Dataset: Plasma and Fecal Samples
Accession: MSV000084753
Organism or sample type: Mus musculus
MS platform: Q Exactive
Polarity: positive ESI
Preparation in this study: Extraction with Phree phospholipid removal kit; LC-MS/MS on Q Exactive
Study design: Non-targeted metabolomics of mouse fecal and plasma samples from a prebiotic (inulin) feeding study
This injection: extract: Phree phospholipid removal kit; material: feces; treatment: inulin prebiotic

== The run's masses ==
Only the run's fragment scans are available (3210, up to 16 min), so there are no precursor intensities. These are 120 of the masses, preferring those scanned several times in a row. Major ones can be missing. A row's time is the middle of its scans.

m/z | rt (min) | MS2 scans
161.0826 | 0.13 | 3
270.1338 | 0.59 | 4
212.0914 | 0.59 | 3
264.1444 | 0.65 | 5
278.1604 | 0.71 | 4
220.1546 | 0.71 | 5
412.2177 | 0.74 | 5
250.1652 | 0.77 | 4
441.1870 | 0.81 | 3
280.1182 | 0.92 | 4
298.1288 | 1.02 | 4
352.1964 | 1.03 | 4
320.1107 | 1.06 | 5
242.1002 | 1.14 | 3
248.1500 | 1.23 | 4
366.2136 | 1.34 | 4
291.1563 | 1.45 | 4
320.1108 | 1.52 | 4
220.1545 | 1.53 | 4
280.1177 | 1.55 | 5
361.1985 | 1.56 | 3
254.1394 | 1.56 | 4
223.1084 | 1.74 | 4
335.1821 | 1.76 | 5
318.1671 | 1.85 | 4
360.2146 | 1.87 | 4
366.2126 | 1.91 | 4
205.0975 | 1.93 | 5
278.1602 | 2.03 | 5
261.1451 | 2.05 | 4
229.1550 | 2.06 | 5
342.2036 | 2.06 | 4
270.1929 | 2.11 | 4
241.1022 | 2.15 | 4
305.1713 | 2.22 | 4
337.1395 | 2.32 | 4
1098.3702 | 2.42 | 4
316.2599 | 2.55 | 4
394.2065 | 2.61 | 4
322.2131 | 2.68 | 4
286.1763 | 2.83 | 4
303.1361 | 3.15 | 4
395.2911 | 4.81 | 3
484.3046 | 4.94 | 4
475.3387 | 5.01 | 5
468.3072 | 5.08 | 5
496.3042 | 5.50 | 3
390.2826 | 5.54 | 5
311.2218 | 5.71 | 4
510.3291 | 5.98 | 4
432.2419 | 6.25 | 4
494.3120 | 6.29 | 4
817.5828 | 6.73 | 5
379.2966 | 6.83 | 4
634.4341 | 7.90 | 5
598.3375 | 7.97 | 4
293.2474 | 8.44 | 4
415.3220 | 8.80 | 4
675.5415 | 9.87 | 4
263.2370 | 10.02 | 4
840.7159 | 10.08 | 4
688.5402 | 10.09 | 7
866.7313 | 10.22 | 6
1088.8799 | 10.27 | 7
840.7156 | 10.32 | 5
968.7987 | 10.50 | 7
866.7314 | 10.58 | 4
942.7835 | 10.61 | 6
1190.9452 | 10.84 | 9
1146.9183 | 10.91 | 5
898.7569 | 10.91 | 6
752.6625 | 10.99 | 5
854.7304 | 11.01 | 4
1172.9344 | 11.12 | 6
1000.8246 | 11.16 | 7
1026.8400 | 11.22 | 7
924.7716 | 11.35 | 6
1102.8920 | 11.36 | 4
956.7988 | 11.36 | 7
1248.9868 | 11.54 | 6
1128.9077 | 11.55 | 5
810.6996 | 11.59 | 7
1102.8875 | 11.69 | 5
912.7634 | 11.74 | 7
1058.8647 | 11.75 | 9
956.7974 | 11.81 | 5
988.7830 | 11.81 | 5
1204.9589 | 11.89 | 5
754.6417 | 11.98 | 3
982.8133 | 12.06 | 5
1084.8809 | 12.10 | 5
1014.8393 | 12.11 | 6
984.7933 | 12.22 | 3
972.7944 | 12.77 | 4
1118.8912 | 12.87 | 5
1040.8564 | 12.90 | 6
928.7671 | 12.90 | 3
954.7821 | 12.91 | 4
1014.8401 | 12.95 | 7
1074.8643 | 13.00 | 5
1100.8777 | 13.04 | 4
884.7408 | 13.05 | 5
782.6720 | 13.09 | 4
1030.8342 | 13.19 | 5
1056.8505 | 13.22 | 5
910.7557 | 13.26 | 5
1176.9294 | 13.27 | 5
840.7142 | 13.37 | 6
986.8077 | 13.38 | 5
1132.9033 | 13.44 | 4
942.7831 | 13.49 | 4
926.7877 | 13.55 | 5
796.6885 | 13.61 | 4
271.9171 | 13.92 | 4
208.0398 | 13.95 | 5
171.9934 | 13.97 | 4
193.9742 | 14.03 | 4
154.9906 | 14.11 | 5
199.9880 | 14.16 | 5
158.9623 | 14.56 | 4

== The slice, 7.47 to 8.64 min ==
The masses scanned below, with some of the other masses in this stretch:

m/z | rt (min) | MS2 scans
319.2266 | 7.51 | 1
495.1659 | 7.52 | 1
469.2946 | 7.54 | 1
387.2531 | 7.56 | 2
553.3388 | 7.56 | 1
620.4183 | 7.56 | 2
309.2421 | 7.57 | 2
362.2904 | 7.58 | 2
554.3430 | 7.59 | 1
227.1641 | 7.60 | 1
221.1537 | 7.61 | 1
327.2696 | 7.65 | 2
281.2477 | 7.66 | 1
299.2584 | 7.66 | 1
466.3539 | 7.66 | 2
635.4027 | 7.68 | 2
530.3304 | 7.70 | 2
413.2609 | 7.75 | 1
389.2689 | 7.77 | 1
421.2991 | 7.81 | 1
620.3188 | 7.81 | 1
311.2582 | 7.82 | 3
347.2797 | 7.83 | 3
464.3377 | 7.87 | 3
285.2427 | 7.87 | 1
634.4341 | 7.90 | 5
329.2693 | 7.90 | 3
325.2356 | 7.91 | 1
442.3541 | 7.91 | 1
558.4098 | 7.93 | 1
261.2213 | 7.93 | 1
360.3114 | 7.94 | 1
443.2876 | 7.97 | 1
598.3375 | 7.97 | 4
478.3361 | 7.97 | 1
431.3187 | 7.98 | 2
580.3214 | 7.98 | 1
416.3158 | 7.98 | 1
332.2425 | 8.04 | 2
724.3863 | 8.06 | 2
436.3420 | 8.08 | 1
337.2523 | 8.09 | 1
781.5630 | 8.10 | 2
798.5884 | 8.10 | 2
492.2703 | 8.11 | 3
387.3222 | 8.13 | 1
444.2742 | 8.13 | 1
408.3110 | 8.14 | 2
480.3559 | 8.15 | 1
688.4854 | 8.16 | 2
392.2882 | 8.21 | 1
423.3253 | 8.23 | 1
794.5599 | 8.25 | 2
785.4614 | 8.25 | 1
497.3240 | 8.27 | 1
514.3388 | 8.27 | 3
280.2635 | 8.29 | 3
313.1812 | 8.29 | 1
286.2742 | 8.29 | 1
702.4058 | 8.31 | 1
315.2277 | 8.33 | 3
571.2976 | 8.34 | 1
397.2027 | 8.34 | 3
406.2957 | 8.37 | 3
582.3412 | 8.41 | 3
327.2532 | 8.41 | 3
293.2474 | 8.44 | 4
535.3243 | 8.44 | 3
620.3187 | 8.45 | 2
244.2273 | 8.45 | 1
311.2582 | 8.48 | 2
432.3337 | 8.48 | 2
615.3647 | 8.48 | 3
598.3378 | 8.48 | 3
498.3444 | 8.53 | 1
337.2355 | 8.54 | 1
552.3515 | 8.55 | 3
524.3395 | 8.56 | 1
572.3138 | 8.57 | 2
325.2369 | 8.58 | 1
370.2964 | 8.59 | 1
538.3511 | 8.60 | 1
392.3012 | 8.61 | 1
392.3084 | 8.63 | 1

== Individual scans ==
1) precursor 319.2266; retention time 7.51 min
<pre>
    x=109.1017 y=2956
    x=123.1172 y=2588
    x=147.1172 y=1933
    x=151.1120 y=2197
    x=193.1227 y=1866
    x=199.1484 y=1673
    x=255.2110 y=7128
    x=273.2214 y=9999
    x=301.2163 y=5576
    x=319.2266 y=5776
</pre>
Composition C20H31O3+; not identified further. Class: Prenol lipids.
Assigned peaks:
109.1017 C8H13+
123.1172 C9H15+
147.1172 C11H15+
151.1120 C10H15O+
193.1227 C12H17O2+
199.1484 C15H19+
255.2110 C19H27+ (loss of CH2O2 + H2O)
273.2214 C19H29O+ (loss of CH2O2)
301.2163 C20H29O2+ (loss of H2O)
319.2266 precursor

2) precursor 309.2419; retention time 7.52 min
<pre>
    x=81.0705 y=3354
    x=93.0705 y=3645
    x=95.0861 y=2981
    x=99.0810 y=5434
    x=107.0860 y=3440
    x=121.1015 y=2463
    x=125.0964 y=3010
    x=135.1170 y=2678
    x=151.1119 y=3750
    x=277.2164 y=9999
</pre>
Composition C19H33O3+; not identified further. Class: Fatty Acyls.
Assigned peaks:
81.0705 C6H9+
93.0705 C7H9+
95.0861 C7H11+
99.0810 C6H11O+
107.0860 C8H11+
121.1015 C9H13+
125.0964 C8H13O+
135.1170 C10H15+
151.1119 C10H15O+
277.2164 C18H29O2+ (loss of CH4O)

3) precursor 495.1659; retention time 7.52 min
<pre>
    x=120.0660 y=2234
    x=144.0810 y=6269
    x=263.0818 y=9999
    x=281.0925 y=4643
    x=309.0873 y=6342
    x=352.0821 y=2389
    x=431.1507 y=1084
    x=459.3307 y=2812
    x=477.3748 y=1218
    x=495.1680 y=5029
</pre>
Ion C28H23N4O5+, likely [M+H]+ of C28H22N4O5; structure open.
Candidates for C28H22N4O5 [M+H]+, with the chance of each:
O=C(NC(Cc1c[nH]c2ccccc12)C(=O)O)c1cc2c([nH]c3ccccc32)c(-c2ccc(CO)o2)n1 (in silico) 19%
not listed 81%
Assigned peaks:
120.0660 C4H10NO3+
144.0810 C10H10N+
263.0818 C16H11N2O2+
281.0925 C16H13N2O3+
309.0873 C17H13N2O4+
352.0821 C17H12N4O5+•
431.1507 C27H19N4O2+ (loss of CH2O2 + H2O)
495.1680 precursor

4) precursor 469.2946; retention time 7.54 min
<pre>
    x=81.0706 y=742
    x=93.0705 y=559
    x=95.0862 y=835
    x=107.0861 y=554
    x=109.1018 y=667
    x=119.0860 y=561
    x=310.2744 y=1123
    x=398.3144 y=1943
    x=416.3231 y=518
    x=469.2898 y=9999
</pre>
Low-mass fragments fit 119.0860 C9H11+, 109.1018 C8H13+, 107.0861 C8H11+, 95.0862 C7H11+, 93.0705 C7H9+, 81.0706 C6H9+. No formula scored well. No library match.

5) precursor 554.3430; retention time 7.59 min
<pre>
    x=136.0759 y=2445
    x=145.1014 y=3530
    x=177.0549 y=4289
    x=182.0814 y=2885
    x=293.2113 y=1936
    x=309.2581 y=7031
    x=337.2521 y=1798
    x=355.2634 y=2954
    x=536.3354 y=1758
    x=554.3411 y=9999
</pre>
Low-mass fragments fit 145.1014 C11H13+, 136.0759 C8H10NO+. Candidate ion formulas, none certain: C30H53NO4PS+, score 0.11. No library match.

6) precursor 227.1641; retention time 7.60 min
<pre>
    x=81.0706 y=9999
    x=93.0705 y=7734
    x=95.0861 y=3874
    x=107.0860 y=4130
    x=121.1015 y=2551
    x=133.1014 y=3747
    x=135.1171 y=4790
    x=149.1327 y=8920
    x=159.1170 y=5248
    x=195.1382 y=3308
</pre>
Composition C13H23O3+; not identified further.
Assigned peaks:
81.0706 C6H9+
93.0705 C7H9+
95.0861 C7H11+
107.0860 C8H11+
121.1015 C9H13+
133.1014 C10H13+
135.1171 C10H15+ (loss of C3H8O3)
149.1327 C11H17+ (loss of C2H6O3)
159.1170 C12H15+
195.1382 C12H19O2+ (loss of CH4O)

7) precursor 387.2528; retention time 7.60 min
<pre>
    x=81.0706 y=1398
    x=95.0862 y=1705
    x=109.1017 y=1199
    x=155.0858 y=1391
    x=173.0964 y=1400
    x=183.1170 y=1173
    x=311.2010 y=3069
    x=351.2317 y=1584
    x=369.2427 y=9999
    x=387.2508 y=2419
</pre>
Ion C24H35O4+, likely [M+H]+ of C24H34O4; structure open.
Candidates for C24H34O4 [M+H]+, with the chance of each:
12alpha-hydroxy-3-oxochola-4,6-dien-24-oate, CC(CCC(=O)O)C1CCC2C3C=CC4=CC(=O)CCC4(C)C3CC(O)C12C 31%
CC(CCC(=O)O)C1CCC2C3C(=O)C=C4C=C(O)CCC4(C)C3CCC12C 4%
not listed 65%
Assigned peaks:
81.0706 C6H9+
95.0862 C7H11+
109.1017 C8H13+
155.0858 C12H11+
173.0964 C12H13O+
183.1170 C14H15+
311.2010 C21H27O2+ (loss of C3H8O2)
351.2317 C24H31O2+ (loss of 2 H2O)
369.2427 C24H33O3+ (loss of H2O)
387.2508 precursor

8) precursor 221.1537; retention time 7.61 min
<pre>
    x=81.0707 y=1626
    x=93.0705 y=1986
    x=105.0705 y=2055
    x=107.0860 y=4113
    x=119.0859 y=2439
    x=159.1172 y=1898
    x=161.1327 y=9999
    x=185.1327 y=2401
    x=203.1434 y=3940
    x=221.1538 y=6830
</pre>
Composition C14H21O2+; not identified further.
Assigned peaks:
81.0707 C6H9+
93.0705 C7H9+
105.0705 C8H9+
107.0860 C8H11+
119.0859 C9H11+
159.1172 C12H15+ (loss of C2H6O2)
161.1327 C12H17+ (loss of C2H4O2)
185.1327 C14H17+ (loss of 2 H2O)
203.1434 C14H19O+ (loss of H2O)
221.1538 precursor

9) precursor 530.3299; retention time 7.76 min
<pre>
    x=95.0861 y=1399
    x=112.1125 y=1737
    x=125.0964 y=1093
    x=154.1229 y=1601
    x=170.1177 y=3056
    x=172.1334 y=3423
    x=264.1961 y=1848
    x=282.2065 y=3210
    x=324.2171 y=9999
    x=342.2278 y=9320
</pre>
Ion formula probably C27H48NO9+.
Assigned peaks:
95.0861 C7H11+
112.1125 C7H14N+
125.0964 C8H13O+
154.1229 C9H16NO+
170.1177 C9H16NO2+
172.1334 C9H18NO2+
264.1961 C16H26NO2+
282.2065 C16H28NO3+
324.2171 C18H30NO4+
342.2278 C18H32NO5+

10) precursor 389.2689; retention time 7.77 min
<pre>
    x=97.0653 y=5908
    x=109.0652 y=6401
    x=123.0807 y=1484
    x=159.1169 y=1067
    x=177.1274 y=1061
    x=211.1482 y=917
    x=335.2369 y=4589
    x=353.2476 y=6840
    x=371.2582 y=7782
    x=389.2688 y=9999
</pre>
[M+H]+ of C24H36O4; a weak lead is 12beta-Hydroxy-3-oxochol-4-en-24-oic Acid, CC(CCC(=O)O)C1CCC2C3CCC4=CC(=O)CCC4(C)C3CC(O)C12C or something close to it. Class: Steroids and steroid derivatives.
Candidates for C24H36O4 [M+H]+, with the chance of each:
12beta-Hydroxy-3-oxochol-4-en-24-oic Acid, CC(CCC(=O)O)C1CCC2C3CCC4=CC(=O)CCC4(C)C3CC(O)C12C 34%
6beta-Hydroxy-3-oxochol-4-en-24-oic Acid, CC(CCC(=O)O)C1CCC2C3CC(O)C4=CC(=O)CCC4(C)C3CCC12C 5%
not listed 61%
Assigned peaks:
97.0653 C6H9O+
109.0652 C7H9O+
123.0807 C8H11O+
159.1169 C12H15+
177.1274 C12H17O+
211.1482 C16H19+
335.2369 C24H31O+ (loss of 3 H2O)
353.2476 C24H33O2+ (loss of 2 H2O)
371.2582 C24H35O3+ (loss of H2O)
389.2688 precursor

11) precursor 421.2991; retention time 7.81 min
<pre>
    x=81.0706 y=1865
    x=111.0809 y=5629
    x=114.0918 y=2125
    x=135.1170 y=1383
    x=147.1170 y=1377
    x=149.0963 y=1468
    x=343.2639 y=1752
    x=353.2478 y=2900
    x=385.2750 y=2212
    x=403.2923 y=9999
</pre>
Low-mass fragments fit 149.0963 C10H13O+, 147.1170 C11H15+, 135.1170 C10H15+, 114.0918 C6H12NO+, 111.0809 C7H11O+, 81.0706 C6H9+. No formula scored well. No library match.

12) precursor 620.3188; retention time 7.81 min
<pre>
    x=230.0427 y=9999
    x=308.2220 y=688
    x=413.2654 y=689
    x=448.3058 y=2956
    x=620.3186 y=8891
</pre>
Candidate ion formulas, none certain: C29H51NO11P+, score 0.36; C31H46N3O10+, score 0.12. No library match.

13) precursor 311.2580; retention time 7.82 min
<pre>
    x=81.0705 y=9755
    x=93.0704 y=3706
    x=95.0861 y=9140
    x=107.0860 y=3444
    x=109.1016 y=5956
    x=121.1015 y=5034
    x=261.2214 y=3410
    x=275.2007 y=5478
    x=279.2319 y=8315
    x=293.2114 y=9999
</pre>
Composition C19H35O3+; not identified further.
Assigned peaks:
81.0705 C6H9+
93.0704 C7H9+
95.0861 C7H11+
107.0860 C8H11+
109.1016 C8H13+
121.1015 C9H13+
261.2214 C18H29O+
279.2319 C18H31O2+ (loss of CH4O)

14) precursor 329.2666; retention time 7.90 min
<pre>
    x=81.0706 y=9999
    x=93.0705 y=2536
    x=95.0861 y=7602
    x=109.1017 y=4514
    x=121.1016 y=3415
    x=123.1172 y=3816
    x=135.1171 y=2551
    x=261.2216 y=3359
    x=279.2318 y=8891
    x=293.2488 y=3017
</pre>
Low-mass fragments fit 123.1172 C9H15+, 121.1016 C9H13+, 109.1017 C8H13+, 95.0861 C7H11+, 93.0705 C7H9+, 81.0706 C6H9+. No formula scored well. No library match.

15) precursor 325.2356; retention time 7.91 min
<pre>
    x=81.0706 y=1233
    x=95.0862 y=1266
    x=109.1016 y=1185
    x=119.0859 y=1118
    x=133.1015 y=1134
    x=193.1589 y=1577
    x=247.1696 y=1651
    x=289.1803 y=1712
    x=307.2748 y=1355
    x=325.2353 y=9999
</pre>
Ion formula probably C17H34NaO4+. This scan alone may not settle the call.
Assigned peaks:
81.0706 C6H9+
95.0862 C7H11+
109.1016 C8H13+
119.0859 C9H11+
133.1015 C10H13+
325.2353 precursor

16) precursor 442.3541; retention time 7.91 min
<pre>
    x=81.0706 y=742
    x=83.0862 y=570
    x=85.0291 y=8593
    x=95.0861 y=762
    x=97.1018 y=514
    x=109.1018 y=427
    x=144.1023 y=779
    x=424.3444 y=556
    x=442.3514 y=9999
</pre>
CAR 18:1;O, C25H47NO5, [M+H]+; acylcarnitine by its class-specific fragments. The places of the oxygens and of any double bond are not determined.
Assigned peaks:
81.0706 C6H9+
83.0862 C6H11+
85.0291 C4H5O2+
95.0861 C7H11+
97.1018 C7H13+
109.1018 C8H13+
144.1023 C7H14NO2+
424.3444 C25H46NO4+ (loss of H2O)
442.3514 precursor

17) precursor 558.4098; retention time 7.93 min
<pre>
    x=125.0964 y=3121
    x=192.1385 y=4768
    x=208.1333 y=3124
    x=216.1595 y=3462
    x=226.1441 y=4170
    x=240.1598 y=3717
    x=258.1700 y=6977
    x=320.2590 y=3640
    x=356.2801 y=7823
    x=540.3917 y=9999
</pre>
Low-mass fragments fit 125.0964 C8H13O+. No formula scored well. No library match.

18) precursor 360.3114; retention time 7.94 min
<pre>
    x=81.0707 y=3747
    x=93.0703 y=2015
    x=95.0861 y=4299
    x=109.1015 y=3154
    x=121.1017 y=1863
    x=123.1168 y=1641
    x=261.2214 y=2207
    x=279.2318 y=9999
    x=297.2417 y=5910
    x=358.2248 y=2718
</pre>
Ion formula probably C20H42NO4+.
Assigned peaks:
81.0707 C6H9+
93.0703 C7H9+
95.0861 C7H11+
109.1015 C8H13+
121.1017 C9H13+
123.1168 C9H15+
261.2214 C18H29O+
279.2318 C18H31O2+
297.2417 C18H33O3+

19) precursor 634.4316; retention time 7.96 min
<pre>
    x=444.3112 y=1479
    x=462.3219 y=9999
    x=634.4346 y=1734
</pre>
Candidate ion formulas, none certain: C36H60NO8+, score 0.77. If C36H60NO8+: fragments: 462.3219 C27H44NO5+, 444.3112 C27H42NO4+. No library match.

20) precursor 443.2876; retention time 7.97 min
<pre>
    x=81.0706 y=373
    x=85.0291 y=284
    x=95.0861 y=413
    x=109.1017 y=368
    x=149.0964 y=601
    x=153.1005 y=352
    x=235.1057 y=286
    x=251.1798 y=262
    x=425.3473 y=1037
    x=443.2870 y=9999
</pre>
Ion formula probably C24H40N2NaO4+. Another ion of the same compound would help confirm this.
Assigned peaks:
81.0706 C6H9+
85.0291 C4H5O2+
95.0861 C7H11+
109.1017 C8H13+
149.0964 C10H13O+
153.1005 C6H14N2NaO+
235.1057 C10H16N2NaO3+
443.2870 precursor

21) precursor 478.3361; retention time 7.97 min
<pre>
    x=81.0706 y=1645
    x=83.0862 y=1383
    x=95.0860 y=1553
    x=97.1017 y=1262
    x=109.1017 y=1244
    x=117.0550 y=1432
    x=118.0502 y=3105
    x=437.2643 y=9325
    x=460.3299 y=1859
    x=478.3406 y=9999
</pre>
Low-mass fragments fit 118.0502 C4H8NO3+, 117.0550 C5H9O3+, 109.1017 C8H13+, 97.1017 C7H13+, 95.0860 C7H11+, 83.0862 C6H11+, 81.0706 C6H9+. No formula scored well. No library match.

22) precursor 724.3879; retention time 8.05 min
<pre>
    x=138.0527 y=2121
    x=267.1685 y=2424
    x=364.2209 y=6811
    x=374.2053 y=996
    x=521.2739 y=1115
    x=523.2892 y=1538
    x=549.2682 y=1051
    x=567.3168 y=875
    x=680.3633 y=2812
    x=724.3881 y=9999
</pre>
Ion formula probably C36H55N5NaO9+. Another ion of the same compound would help confirm this.
Assigned peaks:
138.0527 C5H9NNaO2+
267.1685 C12H24N2NaO3+
549.2682 C28H38N4NaO6+
680.3633 C34H51N5NaO8+ (loss of C2H4O)
724.3881 precursor

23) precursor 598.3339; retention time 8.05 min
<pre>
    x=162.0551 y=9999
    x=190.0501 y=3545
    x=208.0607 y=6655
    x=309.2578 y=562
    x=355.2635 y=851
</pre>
Candidate ion formulas, none certain: C29H48N3O10+, score 0.09. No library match.

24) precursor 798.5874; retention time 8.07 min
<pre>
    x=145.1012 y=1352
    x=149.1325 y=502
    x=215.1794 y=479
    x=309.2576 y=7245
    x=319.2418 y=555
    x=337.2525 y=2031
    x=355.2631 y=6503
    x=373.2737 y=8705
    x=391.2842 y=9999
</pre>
Likely 12-Ketolithocholic acid, CC(CCC(=O)O)C1CCC2C3CCC4CC(O)CCC4(C)C3CC(=O)C12C or a close isomer (C24H38O4, [2M+NH4]+). Class: Steroids and steroid derivatives. Another ion of the same compound would help confirm this.
Assigned peaks:
145.1012 C11H13+
149.1325 C11H17+
215.1794 C16H23+
309.2576 C23H33+
319.2418 C24H31+
337.2525 C24H33O+
355.2631 C24H35O2+
373.2737 C24H37O3+
391.2842 C24H39O4+

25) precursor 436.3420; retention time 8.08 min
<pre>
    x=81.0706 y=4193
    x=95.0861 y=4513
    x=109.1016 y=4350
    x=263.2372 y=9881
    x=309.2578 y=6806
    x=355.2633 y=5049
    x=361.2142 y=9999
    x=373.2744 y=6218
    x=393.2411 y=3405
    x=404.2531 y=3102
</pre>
Composition C26H46NO4+; not identified further. Class: Steroids and steroid derivatives.
Assigned peaks:
81.0706 C6H9+
95.0861 C7H11+
109.1016 C8H13+
263.2372 C18H31O+
309.2578 C23H33+
355.2633 C24H35O2+
373.2744 C24H37O3+

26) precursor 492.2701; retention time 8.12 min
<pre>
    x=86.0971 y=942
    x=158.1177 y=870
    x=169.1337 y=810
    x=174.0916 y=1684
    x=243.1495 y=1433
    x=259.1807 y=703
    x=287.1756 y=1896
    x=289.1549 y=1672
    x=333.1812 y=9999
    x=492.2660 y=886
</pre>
Ion formula probably C25H38N3O7+.
Assigned peaks:
86.0971 C5H12N+
158.1177 C8H16NO2+
169.1337 C9H17N2O+
174.0916 C11H12NO+
243.1495 C15H19N2O+
259.1807 C16H23N2O+
287.1756 C17H23N2O2+
289.1549 C16H21N2O3+
333.1812 C18H25N2O4+
492.2660 precursor

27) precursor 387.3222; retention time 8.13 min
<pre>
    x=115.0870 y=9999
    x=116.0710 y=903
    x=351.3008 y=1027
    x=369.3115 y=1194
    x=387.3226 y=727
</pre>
[M+H]+ of C21H42N2O4; a weak lead is 3-hydroxyhexadecanoyl ornithine, CCCCCCCCCCCCCC(O)CC(=O)NC(CCCN)C(=O)O or something close to it. Class: Carboxylic acids and derivatives.
Assigned peaks:
115.0870 C5H11N2O+
116.0710 C5H10NO2+
351.3008 C21H39N2O2+ (loss of 2 H2O)
369.3115 C21H41N2O3+ (loss of H2O)
387.3226 precursor

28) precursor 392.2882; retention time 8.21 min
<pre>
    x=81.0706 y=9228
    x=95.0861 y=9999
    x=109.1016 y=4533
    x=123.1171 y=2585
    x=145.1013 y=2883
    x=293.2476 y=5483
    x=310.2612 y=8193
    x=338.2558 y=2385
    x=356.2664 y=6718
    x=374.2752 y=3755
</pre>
Likely 12-Ketolithocholic acid, CC(CCC(=O)O)C1CCC2C3CCC4CC(O)CCC4(C)C3CC(=O)C12C or a close isomer (C24H38O4, [M+H]+). Class: Steroids and steroid derivatives. What was isolated is the M+1 isotope of that ion.

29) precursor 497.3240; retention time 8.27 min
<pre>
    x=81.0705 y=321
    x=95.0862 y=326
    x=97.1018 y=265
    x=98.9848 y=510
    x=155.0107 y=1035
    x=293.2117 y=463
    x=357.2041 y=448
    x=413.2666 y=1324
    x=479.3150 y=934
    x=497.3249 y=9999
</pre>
Ion formula probably C29H46NaO5+.
Assigned peaks:
81.0705 C6H9+
95.0862 C7H11+
97.1018 C7H13+
293.2117 C18H29O3+
357.2041 C20H30NaO4+
413.2666 C24H38NaO4+ (loss of C5H8O)
479.3150 C29H44NaO4+ (loss of H2O)
497.3249 precursor

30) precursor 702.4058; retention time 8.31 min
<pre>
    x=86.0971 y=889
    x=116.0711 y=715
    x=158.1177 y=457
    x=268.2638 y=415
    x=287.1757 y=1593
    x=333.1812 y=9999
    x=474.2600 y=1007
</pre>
Ion formula probably C36H56N5O9+. This scan alone may not settle the call.
Assigned peaks:
86.0971 C5H12N+
116.0711 C5H10NO2+
158.1177 C8H16NO2+
268.2638 C17H34NO+
287.1757 C17H23N2O2+
333.1812 C18H25N2O4+
474.2600 C25H36N3O6+

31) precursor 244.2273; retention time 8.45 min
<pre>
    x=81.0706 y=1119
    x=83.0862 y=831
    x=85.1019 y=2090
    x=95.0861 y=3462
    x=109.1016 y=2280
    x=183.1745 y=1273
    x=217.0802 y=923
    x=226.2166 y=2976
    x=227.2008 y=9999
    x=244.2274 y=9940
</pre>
[M+H]+ of C14H29NO2; a weak lead is N-lauroylethanolamine, CCCCCCCCCCCC(=O)NCCO or something close to it. Class: Organonitrogen compounds.
Assigned peaks:
81.0706 C6H9+
83.0862 C6H11+
85.1019 C6H13+
95.0861 C7H11+
109.1016 C8H13+
183.1745 C12H23O+ (loss of C2H7NO)
226.2166 C14H28NO+ (loss of H2O)
227.2008 C14H27O2+ (loss of NH3)
244.2274 precursor

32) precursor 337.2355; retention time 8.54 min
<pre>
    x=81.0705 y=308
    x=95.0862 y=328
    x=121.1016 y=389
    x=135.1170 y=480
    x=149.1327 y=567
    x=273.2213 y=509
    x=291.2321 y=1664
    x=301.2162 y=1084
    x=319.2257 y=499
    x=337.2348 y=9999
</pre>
Mass differences fit H2O to 319.2257. Low-mass fragments fit 135.1170 C10H15+, 121.1016 C9H13+, 95.0862 C7H11+, 81.0705 C6H9+. No formula scored well. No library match.

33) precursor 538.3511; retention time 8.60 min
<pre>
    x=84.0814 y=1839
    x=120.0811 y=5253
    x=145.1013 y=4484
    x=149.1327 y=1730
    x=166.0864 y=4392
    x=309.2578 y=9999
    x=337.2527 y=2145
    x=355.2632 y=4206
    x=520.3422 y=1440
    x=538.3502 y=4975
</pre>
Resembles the [M+H]+ spectrum of 12-Ketolithocholic acid (CC(CCC(=O)O)C1CCC2C3CCC4CC(O)CCC4(C)C3CC(=O)C12C, m/z 391.2843); the precursor differs by +C9H9NO. (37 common, 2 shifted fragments) Ion C33H48NO5+, neutral C33H47NO5. Most simply a phenylalanine residue added, position undetermined. The scaffold is a hypothesis.
Assigned peaks:
145.1013 C11H13+
149.1327 C11H17+
309.2578 C23H33+
337.2527 C24H33O+
355.2632 C24H35O2+
520.3422 C33H46NO4+ (loss of H2O)
538.3502 precursor

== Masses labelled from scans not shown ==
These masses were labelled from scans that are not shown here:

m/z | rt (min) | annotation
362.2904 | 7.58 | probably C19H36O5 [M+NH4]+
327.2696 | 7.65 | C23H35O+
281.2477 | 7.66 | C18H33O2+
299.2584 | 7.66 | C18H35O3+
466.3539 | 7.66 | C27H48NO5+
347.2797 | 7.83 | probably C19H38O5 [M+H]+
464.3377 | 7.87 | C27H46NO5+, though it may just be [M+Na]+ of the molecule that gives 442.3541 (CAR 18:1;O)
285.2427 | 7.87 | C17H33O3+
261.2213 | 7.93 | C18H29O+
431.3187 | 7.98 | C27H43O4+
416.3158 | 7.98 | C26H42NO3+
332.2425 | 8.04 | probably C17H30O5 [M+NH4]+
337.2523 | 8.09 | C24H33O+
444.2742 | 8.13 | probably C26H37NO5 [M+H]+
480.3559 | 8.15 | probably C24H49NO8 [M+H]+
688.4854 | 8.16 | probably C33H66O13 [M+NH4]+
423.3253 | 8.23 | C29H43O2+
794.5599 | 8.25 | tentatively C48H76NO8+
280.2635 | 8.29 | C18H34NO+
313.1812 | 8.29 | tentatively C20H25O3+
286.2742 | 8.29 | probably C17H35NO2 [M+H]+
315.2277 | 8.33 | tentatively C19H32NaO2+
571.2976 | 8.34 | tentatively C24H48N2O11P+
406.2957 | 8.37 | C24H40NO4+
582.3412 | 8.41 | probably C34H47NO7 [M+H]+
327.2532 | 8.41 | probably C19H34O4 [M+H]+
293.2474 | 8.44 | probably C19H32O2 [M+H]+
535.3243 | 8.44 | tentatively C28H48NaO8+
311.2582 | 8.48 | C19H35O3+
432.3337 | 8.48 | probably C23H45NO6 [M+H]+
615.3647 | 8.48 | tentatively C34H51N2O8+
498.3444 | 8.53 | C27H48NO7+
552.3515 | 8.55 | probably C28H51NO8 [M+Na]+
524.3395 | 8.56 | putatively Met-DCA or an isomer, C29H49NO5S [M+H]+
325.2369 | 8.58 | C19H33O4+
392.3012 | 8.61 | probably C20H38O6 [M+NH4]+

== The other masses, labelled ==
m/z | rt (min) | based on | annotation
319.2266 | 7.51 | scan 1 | C20H31O3+
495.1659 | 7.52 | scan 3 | probably C28H22N4O5 [M+H]+
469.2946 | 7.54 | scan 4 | unknown
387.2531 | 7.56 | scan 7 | probably C24H34O4 [M+H]+
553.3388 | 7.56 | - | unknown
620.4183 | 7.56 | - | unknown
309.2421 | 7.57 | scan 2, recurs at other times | C19H33O3+ (perhaps background, or a peak's tail)
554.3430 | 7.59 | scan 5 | unknown
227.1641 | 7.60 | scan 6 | C13H23O3+
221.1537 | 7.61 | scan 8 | C14H21O2+
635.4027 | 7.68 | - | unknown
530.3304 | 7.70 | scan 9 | tentatively C27H48NO9+
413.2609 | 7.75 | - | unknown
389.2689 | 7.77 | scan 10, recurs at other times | tentatively 12beta-Hydroxy-3-oxochol-4-en-24-oic Acid or an isomer, C24H36O4 [M+H]+ (perhaps background, or a peak's tail)
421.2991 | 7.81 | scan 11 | unknown
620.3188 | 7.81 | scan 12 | unknown
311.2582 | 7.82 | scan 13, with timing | probably [M+H-2H2O]+ of the molecule that gives 347.2797 (C19H38O5)
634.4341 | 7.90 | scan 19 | unknown
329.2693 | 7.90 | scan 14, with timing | probably [M+H-H2O]+ of the molecule that gives 347.2797 (C19H38O5)
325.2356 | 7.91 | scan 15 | tentatively C17H34NaO4+
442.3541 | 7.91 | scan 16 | CAR 18:1;O, C25H47NO5 [M+H]+
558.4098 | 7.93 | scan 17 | unknown
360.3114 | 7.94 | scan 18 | tentatively C20H42NO4+
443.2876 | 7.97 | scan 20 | tentatively C24H40N2NaO4+
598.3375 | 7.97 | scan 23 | unknown
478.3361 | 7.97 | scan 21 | unknown
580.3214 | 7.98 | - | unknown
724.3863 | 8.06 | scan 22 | tentatively C36H55N5NaO9+
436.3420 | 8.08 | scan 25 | C26H46NO4+
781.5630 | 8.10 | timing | probably [2M+H]+ of the molecule that gives 798.5884 (likely 12-Ketolithocholic acid or an isomer)
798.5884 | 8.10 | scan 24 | likely 12-Ketolithocholic acid or an isomer, C24H38O4 [2M+NH4]+
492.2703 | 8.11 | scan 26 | tentatively C25H38N3O7+
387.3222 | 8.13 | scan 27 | tentatively 3-hydroxyhexadecanoyl ornithine or an isomer, C21H42N2O4 [M+H]+
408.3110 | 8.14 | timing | probably [M+NH4]+ of the molecule that gives 798.5884 (likely 12-Ketolithocholic acid or an isomer)
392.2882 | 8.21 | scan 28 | perhaps an isotope peak of C24H39O4+
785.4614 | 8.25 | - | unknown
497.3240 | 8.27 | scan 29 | tentatively C29H46NaO5+
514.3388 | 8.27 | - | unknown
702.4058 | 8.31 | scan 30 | tentatively C36H56N5O9+
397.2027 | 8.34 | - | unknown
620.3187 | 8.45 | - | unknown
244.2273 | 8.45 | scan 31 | tentatively N-lauroylethanolamine or an isomer, C14H29NO2 [M+H]+
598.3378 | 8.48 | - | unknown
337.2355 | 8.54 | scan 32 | unknown
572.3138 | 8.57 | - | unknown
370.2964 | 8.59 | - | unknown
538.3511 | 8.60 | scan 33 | probably C33H47NO5 [M+H]+
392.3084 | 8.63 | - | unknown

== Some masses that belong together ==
- At 7.83 min, 3 masses probably come from one molecule, C19H38O5: 347.2797 [M+H]+, 329.2693 [M+H-H2O]+ and 311.2582 [M+H-2H2O]+.
- At 8.10 min, 3 masses probably come from one molecule, likely 12-Ketolithocholic acid or an isomer (C24H38O4): 798.5884 [2M+NH4]+, 408.3110 [M+NH4]+ and 781.5630 [2M+H]+.